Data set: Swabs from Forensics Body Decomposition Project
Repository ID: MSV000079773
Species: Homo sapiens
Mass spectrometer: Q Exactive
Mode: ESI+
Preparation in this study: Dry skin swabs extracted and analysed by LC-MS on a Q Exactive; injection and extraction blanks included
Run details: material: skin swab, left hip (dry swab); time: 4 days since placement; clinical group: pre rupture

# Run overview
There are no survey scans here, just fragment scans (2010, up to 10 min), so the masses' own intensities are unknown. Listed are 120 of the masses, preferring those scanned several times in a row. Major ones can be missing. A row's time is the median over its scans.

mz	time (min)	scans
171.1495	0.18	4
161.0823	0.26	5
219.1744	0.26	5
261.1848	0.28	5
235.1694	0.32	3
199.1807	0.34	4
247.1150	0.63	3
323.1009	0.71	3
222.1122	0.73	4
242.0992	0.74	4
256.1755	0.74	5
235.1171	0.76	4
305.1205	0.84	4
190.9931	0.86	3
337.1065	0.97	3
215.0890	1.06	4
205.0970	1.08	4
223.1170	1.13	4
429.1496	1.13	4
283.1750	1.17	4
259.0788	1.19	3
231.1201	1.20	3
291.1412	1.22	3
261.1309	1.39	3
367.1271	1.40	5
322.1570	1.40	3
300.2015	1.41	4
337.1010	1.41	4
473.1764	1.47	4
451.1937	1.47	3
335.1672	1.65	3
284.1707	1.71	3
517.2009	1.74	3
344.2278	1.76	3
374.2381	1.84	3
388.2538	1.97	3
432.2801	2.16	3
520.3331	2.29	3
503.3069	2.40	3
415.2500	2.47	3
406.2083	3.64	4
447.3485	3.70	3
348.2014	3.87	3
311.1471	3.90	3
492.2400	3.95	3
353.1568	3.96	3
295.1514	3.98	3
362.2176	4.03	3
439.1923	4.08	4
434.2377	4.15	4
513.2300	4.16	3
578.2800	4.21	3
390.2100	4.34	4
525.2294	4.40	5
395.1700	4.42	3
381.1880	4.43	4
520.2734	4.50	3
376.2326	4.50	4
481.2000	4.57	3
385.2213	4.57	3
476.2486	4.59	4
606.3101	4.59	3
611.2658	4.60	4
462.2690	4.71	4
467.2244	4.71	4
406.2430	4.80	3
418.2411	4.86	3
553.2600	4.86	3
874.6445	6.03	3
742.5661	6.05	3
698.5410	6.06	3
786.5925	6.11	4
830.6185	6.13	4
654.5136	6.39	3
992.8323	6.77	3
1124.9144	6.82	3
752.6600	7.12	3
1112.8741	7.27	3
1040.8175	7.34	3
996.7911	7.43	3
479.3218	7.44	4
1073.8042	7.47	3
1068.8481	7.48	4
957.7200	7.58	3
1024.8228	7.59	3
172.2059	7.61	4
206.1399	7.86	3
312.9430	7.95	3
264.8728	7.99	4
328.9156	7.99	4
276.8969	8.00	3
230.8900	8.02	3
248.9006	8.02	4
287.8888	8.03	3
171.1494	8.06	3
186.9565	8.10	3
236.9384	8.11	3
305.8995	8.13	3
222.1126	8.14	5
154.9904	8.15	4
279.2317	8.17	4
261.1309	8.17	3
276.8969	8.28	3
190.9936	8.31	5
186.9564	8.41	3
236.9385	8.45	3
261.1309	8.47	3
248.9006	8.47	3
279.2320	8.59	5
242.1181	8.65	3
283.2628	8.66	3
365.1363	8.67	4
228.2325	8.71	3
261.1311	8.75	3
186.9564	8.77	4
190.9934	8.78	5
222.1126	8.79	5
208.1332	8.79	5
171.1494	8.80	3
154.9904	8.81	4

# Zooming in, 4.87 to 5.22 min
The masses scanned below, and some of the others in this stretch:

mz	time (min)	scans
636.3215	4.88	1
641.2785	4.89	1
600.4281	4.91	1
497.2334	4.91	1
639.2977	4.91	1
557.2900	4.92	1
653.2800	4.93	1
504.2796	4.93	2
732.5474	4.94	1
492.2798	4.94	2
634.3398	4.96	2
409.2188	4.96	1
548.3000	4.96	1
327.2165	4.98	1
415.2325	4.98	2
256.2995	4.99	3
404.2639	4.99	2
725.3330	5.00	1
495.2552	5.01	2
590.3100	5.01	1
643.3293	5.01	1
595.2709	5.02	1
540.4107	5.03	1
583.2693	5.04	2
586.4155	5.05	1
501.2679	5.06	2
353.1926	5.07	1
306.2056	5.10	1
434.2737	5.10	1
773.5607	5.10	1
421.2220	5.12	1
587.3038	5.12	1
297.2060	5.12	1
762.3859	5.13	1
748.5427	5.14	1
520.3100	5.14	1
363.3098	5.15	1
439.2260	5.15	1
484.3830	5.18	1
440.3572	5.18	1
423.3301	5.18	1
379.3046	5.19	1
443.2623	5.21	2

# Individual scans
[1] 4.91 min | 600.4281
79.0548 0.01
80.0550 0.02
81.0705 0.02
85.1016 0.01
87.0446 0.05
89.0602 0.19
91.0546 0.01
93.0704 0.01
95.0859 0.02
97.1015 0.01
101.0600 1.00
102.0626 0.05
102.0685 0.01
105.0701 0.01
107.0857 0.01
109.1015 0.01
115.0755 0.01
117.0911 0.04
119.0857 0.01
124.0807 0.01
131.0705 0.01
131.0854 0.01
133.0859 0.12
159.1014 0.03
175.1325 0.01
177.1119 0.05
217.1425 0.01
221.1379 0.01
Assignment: C29H62NO11+; most likely C29H58O11 as [M+NH4]+. No structure assigned.
Peak assignments:
- m/z 87.0446 C4H7O2+
- m/z 89.0602 C4H9O2+
- m/z 101.0600 C5H9O2+
- m/z 117.0911 C6H13O2+

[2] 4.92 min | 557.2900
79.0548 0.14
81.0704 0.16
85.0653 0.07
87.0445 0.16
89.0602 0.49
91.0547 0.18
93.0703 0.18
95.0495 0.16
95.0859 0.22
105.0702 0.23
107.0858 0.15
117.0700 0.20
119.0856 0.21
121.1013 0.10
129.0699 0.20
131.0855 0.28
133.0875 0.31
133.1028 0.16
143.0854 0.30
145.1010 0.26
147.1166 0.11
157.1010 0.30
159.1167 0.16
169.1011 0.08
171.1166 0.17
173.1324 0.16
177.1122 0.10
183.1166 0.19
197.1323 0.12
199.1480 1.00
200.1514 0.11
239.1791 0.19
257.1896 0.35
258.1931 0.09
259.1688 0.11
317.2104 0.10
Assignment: Fragments with one fitting formula: 173.1324 C13H17+, 171.1166 C13H15+, 169.1011 C13H13+, 159.1167 C12H15+, 157.1010 C12H13+, 147.1166 C11H15+, 145.1010 C11H13+, 143.0854 C11H11+, 131.0855 C10H11+, 129.0699 C10H9+, 121.1013 C9H13+, 119.0856 C9H11+, 117.0700 C9H9+, 107.0858 C8H11+, 105.0702 C8H9+, 95.0859 C7H11+, 93.0703 C7H9+, 91.0547 C7H7+, 89.0602 C4H9O2+, 87.0445 C4H7O2+, 85.0653 C5H9O+, 81.0704 C6H9+, 79.0548 C6H7+. Possible markers: 91.0547 (benzyl or tropylium), 89.0602 (polyethylene glycol unit).

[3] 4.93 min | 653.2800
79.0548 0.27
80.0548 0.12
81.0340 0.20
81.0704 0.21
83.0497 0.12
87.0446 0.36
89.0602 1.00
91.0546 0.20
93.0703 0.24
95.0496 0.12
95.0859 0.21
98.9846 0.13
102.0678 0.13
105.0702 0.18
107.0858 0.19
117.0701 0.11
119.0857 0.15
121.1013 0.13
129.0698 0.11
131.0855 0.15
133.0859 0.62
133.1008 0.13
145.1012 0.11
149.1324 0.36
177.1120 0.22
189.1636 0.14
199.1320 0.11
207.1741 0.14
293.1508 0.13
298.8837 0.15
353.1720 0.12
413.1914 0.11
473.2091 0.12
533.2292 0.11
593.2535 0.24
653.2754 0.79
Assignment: Fragments with one fitting formula: 149.1324 C11H17+, 145.1012 C11H13+, 131.0855 C10H11+, 129.0698 C10H9+, 121.1013 C9H13+, 119.0857 C9H11+, 117.0701 C9H9+, 107.0858 C8H11+, 105.0702 C8H9+, 95.0859 C7H11+, 93.0703 C7H9+, 91.0546 C7H7+, 89.0602 C4H9O2+, 87.0446 C4H7O2+, 83.0497 C5H7O+, 81.0704 C6H9+, 81.0340 C5H5O+, 79.0548 C6H7+. Possible markers: 91.0546 (benzyl or tropylium), 89.0602 (polyethylene glycol unit). Formula candidates: C32H45O14+ 0.37.

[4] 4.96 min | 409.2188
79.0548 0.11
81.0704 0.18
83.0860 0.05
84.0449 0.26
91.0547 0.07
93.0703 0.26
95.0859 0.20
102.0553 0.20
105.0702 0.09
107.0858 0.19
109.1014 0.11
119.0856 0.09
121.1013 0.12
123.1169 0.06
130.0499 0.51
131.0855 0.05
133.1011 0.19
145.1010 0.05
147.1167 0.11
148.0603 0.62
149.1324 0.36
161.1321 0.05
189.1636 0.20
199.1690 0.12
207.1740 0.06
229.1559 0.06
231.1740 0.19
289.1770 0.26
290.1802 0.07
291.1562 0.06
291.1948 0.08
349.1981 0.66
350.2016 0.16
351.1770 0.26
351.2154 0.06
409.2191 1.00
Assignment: C20H34NaO7+; most likely C20H34O7 as [M+Na]+. No structure assigned. A better scan would help confirm this.
Peak assignments:
- m/z 79.0548 C6H7+
- m/z 81.0704 C6H9+
- m/z 83.0860 C6H11+
- m/z 91.0547 C7H7+
- m/z 93.0703 C7H9+
- m/z 95.0859 C7H11+
- m/z 105.0702 C8H9+
- m/z 107.0858 C8H11+
- m/z 109.1014 C8H13+
- m/z 119.0856 C9H11+
- m/z 121.1013 C9H13+
- m/z 123.1169 C9H15+
- m/z 131.0855 C10H11+
- m/z 145.1010 C11H13+
- m/z 147.1167 C11H15+
- m/z 149.1324 C11H17+
- m/z 161.1321 C12H17+
- m/z 189.1636 C14H21+
- m/z 199.1690 C12H23O2+
- m/z 207.1740 C14H23O+
- m/z 229.1559 C14H22NaO+
- m/z 231.1740 C16H23O+
- m/z 289.1770 C16H26NaO3+
- m/z 291.1562 C15H24NaO4+
- m/z 349.1981 C18H30NaO5+ loss of C2H4O2
- m/z 351.1770 C17H28NaO6+ loss of C3H6O
- m/z 409.2191 C20H34NaO7+ (precursor)

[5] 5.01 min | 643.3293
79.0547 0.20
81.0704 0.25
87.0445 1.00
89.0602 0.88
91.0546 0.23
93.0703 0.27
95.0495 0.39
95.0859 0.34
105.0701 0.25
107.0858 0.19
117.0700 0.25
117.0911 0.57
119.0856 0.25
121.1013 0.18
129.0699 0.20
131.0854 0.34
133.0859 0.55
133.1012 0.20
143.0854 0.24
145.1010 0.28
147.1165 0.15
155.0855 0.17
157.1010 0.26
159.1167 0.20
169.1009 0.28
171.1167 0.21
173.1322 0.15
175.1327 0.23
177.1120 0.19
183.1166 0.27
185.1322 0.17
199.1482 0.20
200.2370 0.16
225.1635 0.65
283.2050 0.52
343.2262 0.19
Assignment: C32H51O13+; most likely C32H50O13 as [M+H]+. No structure assigned.
Peak assignments:
- m/z 79.0547 C6H7+
- m/z 81.0704 C6H9+
- m/z 87.0445 C4H7O2+
- m/z 89.0602 C4H9O2+
- m/z 91.0546 C7H7+
- m/z 93.0703 C7H9+
- m/z 95.0495 C6H7O+
- m/z 95.0859 C7H11+
- m/z 105.0701 C8H9+
- m/z 107.0858 C8H11+
- m/z 117.0700 C9H9+
- m/z 117.0911 C6H13O2+
- m/z 119.0856 C9H11+
- m/z 121.1013 C9H13+
- m/z 129.0699 C10H9+
- m/z 131.0854 C10H11+
- m/z 143.0854 C11H11+
- m/z 145.1010 C11H13+
- m/z 147.1165 C11H15+
- m/z 155.0855 C12H11+
- m/z 157.1010 C12H13+
- m/z 159.1167 C12H15+
- m/z 169.1009 C13H13+
- m/z 171.1167 C13H15+
- m/z 173.1322 C13H17+
- m/z 175.1327 C9H19O3+
- m/z 183.1166 C14H15+
- m/z 185.1322 C14H17+
- m/z 199.1482 C15H19+
- m/z 225.1635 C17H21+
- m/z 283.2050 C20H27O+
- m/z 343.2262 C22H31O3+

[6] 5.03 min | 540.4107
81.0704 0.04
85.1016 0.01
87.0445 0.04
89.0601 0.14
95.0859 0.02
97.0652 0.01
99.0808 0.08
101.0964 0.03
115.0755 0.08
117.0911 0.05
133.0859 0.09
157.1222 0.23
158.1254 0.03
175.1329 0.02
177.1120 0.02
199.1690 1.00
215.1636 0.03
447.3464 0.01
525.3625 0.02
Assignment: Ion formula probably C27H58NO9+.
Candidates for C27H54O9 [M+NH4]+, with the chance of each:
- CCCCCCCCCC(=O)OCCOCCOCCOCCOCCOCCOCCOC(C)C, p=33%
- something else, p=67%
Peak assignments:
- m/z 89.0601 C4H9O2+
- m/z 99.0808 C6H11O+
- m/z 115.0755 C6H11O2+
- m/z 117.0911 C6H13O2+
- m/z 157.1222 C9H17O2+
- m/z 199.1690 C12H23O2+

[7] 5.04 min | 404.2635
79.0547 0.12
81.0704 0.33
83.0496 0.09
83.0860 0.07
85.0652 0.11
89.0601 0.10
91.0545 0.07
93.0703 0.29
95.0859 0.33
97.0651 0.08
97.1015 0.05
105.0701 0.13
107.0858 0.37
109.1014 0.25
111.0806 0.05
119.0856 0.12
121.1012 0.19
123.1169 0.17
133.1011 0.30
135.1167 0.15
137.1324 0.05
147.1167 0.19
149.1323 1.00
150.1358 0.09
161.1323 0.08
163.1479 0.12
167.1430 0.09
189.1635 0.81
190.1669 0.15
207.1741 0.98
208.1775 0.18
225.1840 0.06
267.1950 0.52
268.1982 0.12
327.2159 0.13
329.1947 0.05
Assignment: Elutes with scan 4, and together they fit one molecule, C20H34O7, as [M+Na]+ there and [M+NH4]+ here. So this ion is probably C20H38NO7+.
Peak assignments:
- m/z 79.0547 C6H7+
- m/z 81.0704 C6H9+
- m/z 83.0496 C5H7O+
- m/z 83.0860 C6H11+
- m/z 85.0652 C5H9O+
- m/z 89.0601 C4H9O2+
- m/z 91.0545 C7H7+
- m/z 93.0703 C7H9+
- m/z 95.0859 C7H11+
- m/z 97.0651 C6H9O+
- m/z 97.1015 C7H13+
- m/z 105.0701 C8H9+
- m/z 107.0858 C8H11+
- m/z 109.1014 C8H13+
- m/z 111.0806 C7H11O+
- m/z 119.0856 C9H11+
- m/z 121.1012 C9H13+
- m/z 123.1169 C9H15+
- m/z 135.1167 C10H15+
- m/z 137.1324 C10H17+
- m/z 147.1167 C11H15+
- m/z 149.1323 C11H17+
- m/z 161.1323 C12H17+
- m/z 163.1479 C12H19+
- m/z 167.1430 C11H19O+
- m/z 189.1635 C14H21+
- m/z 207.1741 C14H23O+
- m/z 225.1840 C14H25O2+
- m/z 267.1950 C16H27O3+
- m/z 327.2159 C18H31O5+ loss of C2H7NO2
- m/z 329.1947 C17H29O6+ loss of C3H9NO

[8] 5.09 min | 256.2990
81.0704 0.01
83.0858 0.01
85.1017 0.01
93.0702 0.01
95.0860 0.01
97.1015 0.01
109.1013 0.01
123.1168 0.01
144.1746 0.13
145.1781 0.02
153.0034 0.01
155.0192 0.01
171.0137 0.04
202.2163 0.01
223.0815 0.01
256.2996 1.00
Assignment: Ion formula C17H38N+; adduct and structure open. Likely class: Organonitrogen compounds.
Peak assignments:
- m/z 83.0858 C6H11+
- m/z 85.1017 C6H13+
- m/z 97.1015 C7H13+
- m/z 144.1746 C9H22N+
- m/z 256.2996 C17H38N+ (precursor)

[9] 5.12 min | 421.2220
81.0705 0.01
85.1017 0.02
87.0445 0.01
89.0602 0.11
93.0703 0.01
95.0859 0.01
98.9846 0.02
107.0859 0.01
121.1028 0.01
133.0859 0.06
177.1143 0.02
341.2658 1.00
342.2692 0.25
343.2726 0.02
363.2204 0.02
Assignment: [M+Na]+ of C18H38O7S; probably 2-[2-(2-dodecoxyethoxy)ethoxy]ethyl hydrogen sulfate, CCCCCCCCCCCCOCCOCCOCCOS(=O)(=O)O or a near isomer.
Peak assignments:
- m/z 89.0602 C4H9O2+
- m/z 341.2658 C18H38NaO4+ loss of SO3

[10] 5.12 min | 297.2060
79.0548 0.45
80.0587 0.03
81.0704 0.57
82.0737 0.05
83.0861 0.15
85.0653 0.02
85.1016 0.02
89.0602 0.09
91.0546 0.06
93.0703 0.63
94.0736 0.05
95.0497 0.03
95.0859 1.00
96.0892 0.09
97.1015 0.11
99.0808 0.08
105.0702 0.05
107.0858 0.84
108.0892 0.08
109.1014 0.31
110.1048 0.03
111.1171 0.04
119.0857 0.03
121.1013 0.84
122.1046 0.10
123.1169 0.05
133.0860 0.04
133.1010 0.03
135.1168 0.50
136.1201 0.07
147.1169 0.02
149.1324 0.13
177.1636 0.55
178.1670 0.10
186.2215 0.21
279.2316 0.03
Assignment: Formula candidates: C17H29O4+ 0.70. The first would be C17H28O4 as [M+H]+. Under C17H29O4+: fragments: 177.1636 C13H21+, 149.1324 C11H17+, 135.1168 C10H15+, 123.1169 C9H15+, 121.1013 C9H13+, 111.1171 C8H15+, 109.1014 C8H13+, 107.0858 C8H11+, 105.0702 C8H9+, 99.0808 C6H11O+, 97.1015 C7H13+, 95.0859 C7H11+, 93.0703 C7H9+, 91.0546 C7H7+, 83.0861 C6H11+, 81.0704 C6H9+, 79.0548 C6H7+.

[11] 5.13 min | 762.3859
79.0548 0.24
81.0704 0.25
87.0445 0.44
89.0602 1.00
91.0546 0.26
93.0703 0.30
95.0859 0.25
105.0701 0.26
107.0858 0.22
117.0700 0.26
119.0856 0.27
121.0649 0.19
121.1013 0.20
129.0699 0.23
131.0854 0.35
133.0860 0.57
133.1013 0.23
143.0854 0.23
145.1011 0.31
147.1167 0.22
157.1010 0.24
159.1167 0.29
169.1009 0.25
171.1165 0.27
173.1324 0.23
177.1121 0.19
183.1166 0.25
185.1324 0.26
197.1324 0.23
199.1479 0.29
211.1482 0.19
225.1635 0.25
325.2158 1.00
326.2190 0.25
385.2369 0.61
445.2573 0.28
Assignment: Fragments with one fitting formula: 173.1324 C13H17+, 171.1165 C13H15+, 169.1009 C13H13+, 159.1167 C12H15+, 157.1010 C12H13+, 147.1167 C11H15+, 145.1011 C11H13+, 143.0854 C11H11+, 131.0854 C10H11+, 129.0699 C10H9+, 121.1013 C9H13+, 119.0856 C9H11+, 117.0700 C9H9+, 107.0858 C8H11+, 105.0701 C8H9+, 95.0859 C7H11+, 93.0703 C7H9+, 91.0546 C7H7+, 89.0602 C4H9O2+, 87.0445 C4H7O2+, 81.0704 C6H9+, 79.0548 C6H7+. Possible markers: 91.0546 (benzyl or tropylium), 89.0602 (polyethylene glycol unit).

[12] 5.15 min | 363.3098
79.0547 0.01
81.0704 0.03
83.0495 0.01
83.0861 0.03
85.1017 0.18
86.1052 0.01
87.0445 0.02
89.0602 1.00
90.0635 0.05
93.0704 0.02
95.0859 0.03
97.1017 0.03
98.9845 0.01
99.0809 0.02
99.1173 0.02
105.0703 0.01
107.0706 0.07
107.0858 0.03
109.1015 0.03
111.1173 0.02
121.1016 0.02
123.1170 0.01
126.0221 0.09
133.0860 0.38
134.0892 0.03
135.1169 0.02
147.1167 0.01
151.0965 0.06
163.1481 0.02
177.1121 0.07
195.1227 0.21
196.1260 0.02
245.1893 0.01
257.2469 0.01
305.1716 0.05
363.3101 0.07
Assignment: Tentatively 3,6,9,12-Tetraoxatetracosan-1-ol, CCCCCCCCCCCCOCCOCCOCCOCCO or a related isomer (C20H42O5, [M+H]+). Likely class: Organooxygen compounds.
Candidates for C20H42O5 [M+H]+, with the chance of each:
- 3,6,9,12-Tetraoxatetracosan-1-ol, CCCCCCCCCCCCOCCOCCOCCOCCO, p=30%
- 2-[2-[2-[2-(3-methylundecoxy)ethoxy]ethoxy]ethoxy]ethanol, CCCCCCCCC(C)CCOCCOCCOCCOCCO, p=3%
- something else, p=67%
Peak assignments:
- m/z 85.1017 C6H13+
- m/z 107.0706 C4H11O3+
- m/z 151.0965 C6H15O4+
- m/z 195.1227 C8H19O5+
- m/z 363.3101 C20H43O5+ (precursor)

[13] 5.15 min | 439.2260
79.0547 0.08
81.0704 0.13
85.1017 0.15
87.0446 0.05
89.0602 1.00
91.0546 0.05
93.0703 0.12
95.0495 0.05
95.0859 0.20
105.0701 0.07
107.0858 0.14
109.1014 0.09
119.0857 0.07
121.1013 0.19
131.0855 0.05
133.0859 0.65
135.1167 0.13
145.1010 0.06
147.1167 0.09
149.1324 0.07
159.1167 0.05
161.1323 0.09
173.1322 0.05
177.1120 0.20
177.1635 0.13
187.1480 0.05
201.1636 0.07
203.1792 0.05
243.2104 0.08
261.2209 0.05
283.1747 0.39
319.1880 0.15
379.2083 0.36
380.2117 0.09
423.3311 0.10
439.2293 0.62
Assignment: Fragments with one fitting formula: 161.1323 C12H17+, 159.1167 C12H15+, 149.1324 C11H17+, 147.1167 C11H15+, 145.1010 C11H13+, 135.1167 C10H15+, 131.0855 C10H11+, 121.1013 C9H13+, 119.0857 C9H11+, 109.1014 C8H13+, 107.0858 C8H11+, 105.0701 C8H9+, 95.0859 C7H11+, 93.0703 C7H9+, 89.0602 C4H9O2+, 85.1017 C6H13+, 81.0704 C6H9+, 79.0547 C6H7+. Possible markers: 89.0602 (polyethylene glycol unit). Formula candidates: C22H35N2O5S+ 0.24.

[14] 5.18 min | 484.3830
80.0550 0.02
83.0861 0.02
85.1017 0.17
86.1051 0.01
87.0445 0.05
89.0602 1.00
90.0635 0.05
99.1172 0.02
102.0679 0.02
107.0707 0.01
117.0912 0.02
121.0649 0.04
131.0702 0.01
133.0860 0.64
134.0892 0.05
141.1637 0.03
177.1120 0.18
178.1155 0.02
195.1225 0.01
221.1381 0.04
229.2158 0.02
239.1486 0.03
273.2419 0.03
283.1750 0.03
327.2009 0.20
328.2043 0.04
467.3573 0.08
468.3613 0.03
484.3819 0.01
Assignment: Tentatively CCCCCCCCCCOCCOCCOCCOCCOCCOCCOCCO or a related isomer (C24H50O8, [M+NH4]+). Likely class: Organooxygen compounds.
Peak assignments:
- m/z 85.1017 C6H13+
- m/z 87.0445 C4H7O2+
- m/z 89.0602 C4H9O2+
- m/z 327.2009 C14H31O8+
- m/z 467.3573 C24H51O8+ loss of NH3
- m/z 484.3819 C24H54NO8+ (precursor)

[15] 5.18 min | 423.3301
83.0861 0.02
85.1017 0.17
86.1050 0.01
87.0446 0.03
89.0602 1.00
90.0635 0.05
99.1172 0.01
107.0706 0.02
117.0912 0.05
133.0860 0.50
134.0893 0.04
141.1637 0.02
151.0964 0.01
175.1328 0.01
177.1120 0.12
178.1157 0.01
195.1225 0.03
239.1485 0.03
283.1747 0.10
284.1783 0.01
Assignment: Tentatively CCCCCCCCCCOCCOCCOCCOCCOCCOCCO or a related isomer (C22H46O7, [M+H]+). Likely class: Organooxygen compounds.
Peak assignments:
- m/z 85.1017 C6H13+
- m/z 89.0602 C4H9O2+
- m/z 117.0912 C6H13O2+
- m/z 283.1747 C12H27O7+

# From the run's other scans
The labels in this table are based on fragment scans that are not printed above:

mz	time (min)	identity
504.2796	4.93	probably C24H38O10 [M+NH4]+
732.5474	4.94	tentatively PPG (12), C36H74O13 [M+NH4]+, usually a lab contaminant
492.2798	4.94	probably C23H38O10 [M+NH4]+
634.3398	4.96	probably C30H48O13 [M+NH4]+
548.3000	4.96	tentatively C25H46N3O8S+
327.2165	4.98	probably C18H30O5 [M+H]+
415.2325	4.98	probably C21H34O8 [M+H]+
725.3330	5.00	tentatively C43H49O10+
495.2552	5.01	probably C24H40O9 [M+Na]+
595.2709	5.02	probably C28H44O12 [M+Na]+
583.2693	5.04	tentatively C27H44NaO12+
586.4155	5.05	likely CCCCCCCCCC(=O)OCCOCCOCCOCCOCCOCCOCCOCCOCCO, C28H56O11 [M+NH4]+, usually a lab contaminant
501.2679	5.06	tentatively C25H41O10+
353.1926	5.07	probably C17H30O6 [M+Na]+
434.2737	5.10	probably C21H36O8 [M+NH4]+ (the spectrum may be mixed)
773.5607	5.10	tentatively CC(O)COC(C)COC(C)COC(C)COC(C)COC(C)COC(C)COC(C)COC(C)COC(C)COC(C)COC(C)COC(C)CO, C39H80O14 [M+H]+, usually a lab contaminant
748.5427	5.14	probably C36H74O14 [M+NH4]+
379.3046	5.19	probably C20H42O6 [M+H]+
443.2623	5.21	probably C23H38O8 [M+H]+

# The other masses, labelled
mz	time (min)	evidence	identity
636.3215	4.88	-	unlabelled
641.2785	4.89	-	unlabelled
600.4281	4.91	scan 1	probably C29H58O11 [M+NH4]+
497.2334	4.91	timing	probably [M+Na]+ of the molecule that gives 492.2798 (C23H38O10)
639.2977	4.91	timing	probably [M+Na]+ of the molecule that gives 634.3398 (C30H48O13)
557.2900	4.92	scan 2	unlabelled
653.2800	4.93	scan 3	unlabelled
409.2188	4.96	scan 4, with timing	probably [M+Na]+ of the molecule that gives 404.2639 (C20H34O7)
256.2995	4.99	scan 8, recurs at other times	C17H38N+ (perhaps background, or a peak's tail)
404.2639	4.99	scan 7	probably C20H34O7 [M+NH4]+
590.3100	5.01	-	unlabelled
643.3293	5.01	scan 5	probably C32H50O13 [M+H]+
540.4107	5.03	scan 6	tentatively C27H58NO9+
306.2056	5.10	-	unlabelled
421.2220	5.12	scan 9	likely 2-[2-(2-dodecoxyethoxy)ethoxy]ethyl hydrogen sulfate or an isomer, C18H38O7S [M+Na]+, usually a lab contaminant
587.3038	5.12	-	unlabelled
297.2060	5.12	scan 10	unlabelled
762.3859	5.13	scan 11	unlabelled
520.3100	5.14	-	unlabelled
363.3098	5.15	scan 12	tentatively 3,6,9,12-Tetraoxatetracosan-1-ol or an isomer, C20H42O5 [M+H]+, usually a lab contaminant
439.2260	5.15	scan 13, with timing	probably [M+Na]+ of the molecule that gives 434.2737 (C21H36O8)
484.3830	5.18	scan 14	tentatively CCCCCCCCCCOCCOCCOCCOCCOCCOCCOCCO or an isomer, C24H50O8 [M+NH4]+, usually a lab contaminant
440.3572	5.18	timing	probably [M+NH4]+ of the molecule that gives 423.3301 (tentatively CCCCCCCCCCOCCOCCOCCOCCOCCOCCO or an isomer), usually a lab contaminant
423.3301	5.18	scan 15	tentatively CCCCCCCCCCOCCOCCOCCOCCOCCOCCO or an isomer, C22H46O7 [M+H]+, usually a lab contaminant

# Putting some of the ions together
- At 4.94 min, 2 masses probably come from one molecule, C23H38O10: 492.2798 [M+NH4]+ and 497.2334 [M+Na]+.
- At 4.96 min, 2 masses probably come from one molecule, C30H48O13: 634.3398 [M+NH4]+ and 639.2977 [M+Na]+.
- At 4.99 min, 2 masses probably come from one molecule, C20H34O7: 404.2639 [M+NH4]+ and 409.2188 [M+Na]+.
- At 5.10 min, 2 masses probably come from one molecule, C21H36O8: 434.2737 [M+NH4]+ and 439.2260 [M+Na]+.
- At 5.18 min, 2 masses probably come from one molecule, tentatively CCCCCCCCCCOCCOCCOCCOCCOCCOCCO or an isomer (C22H46O7), usually a lab contaminant: 423.3301 [M+H]+ and 440.3572 [M+NH4]+.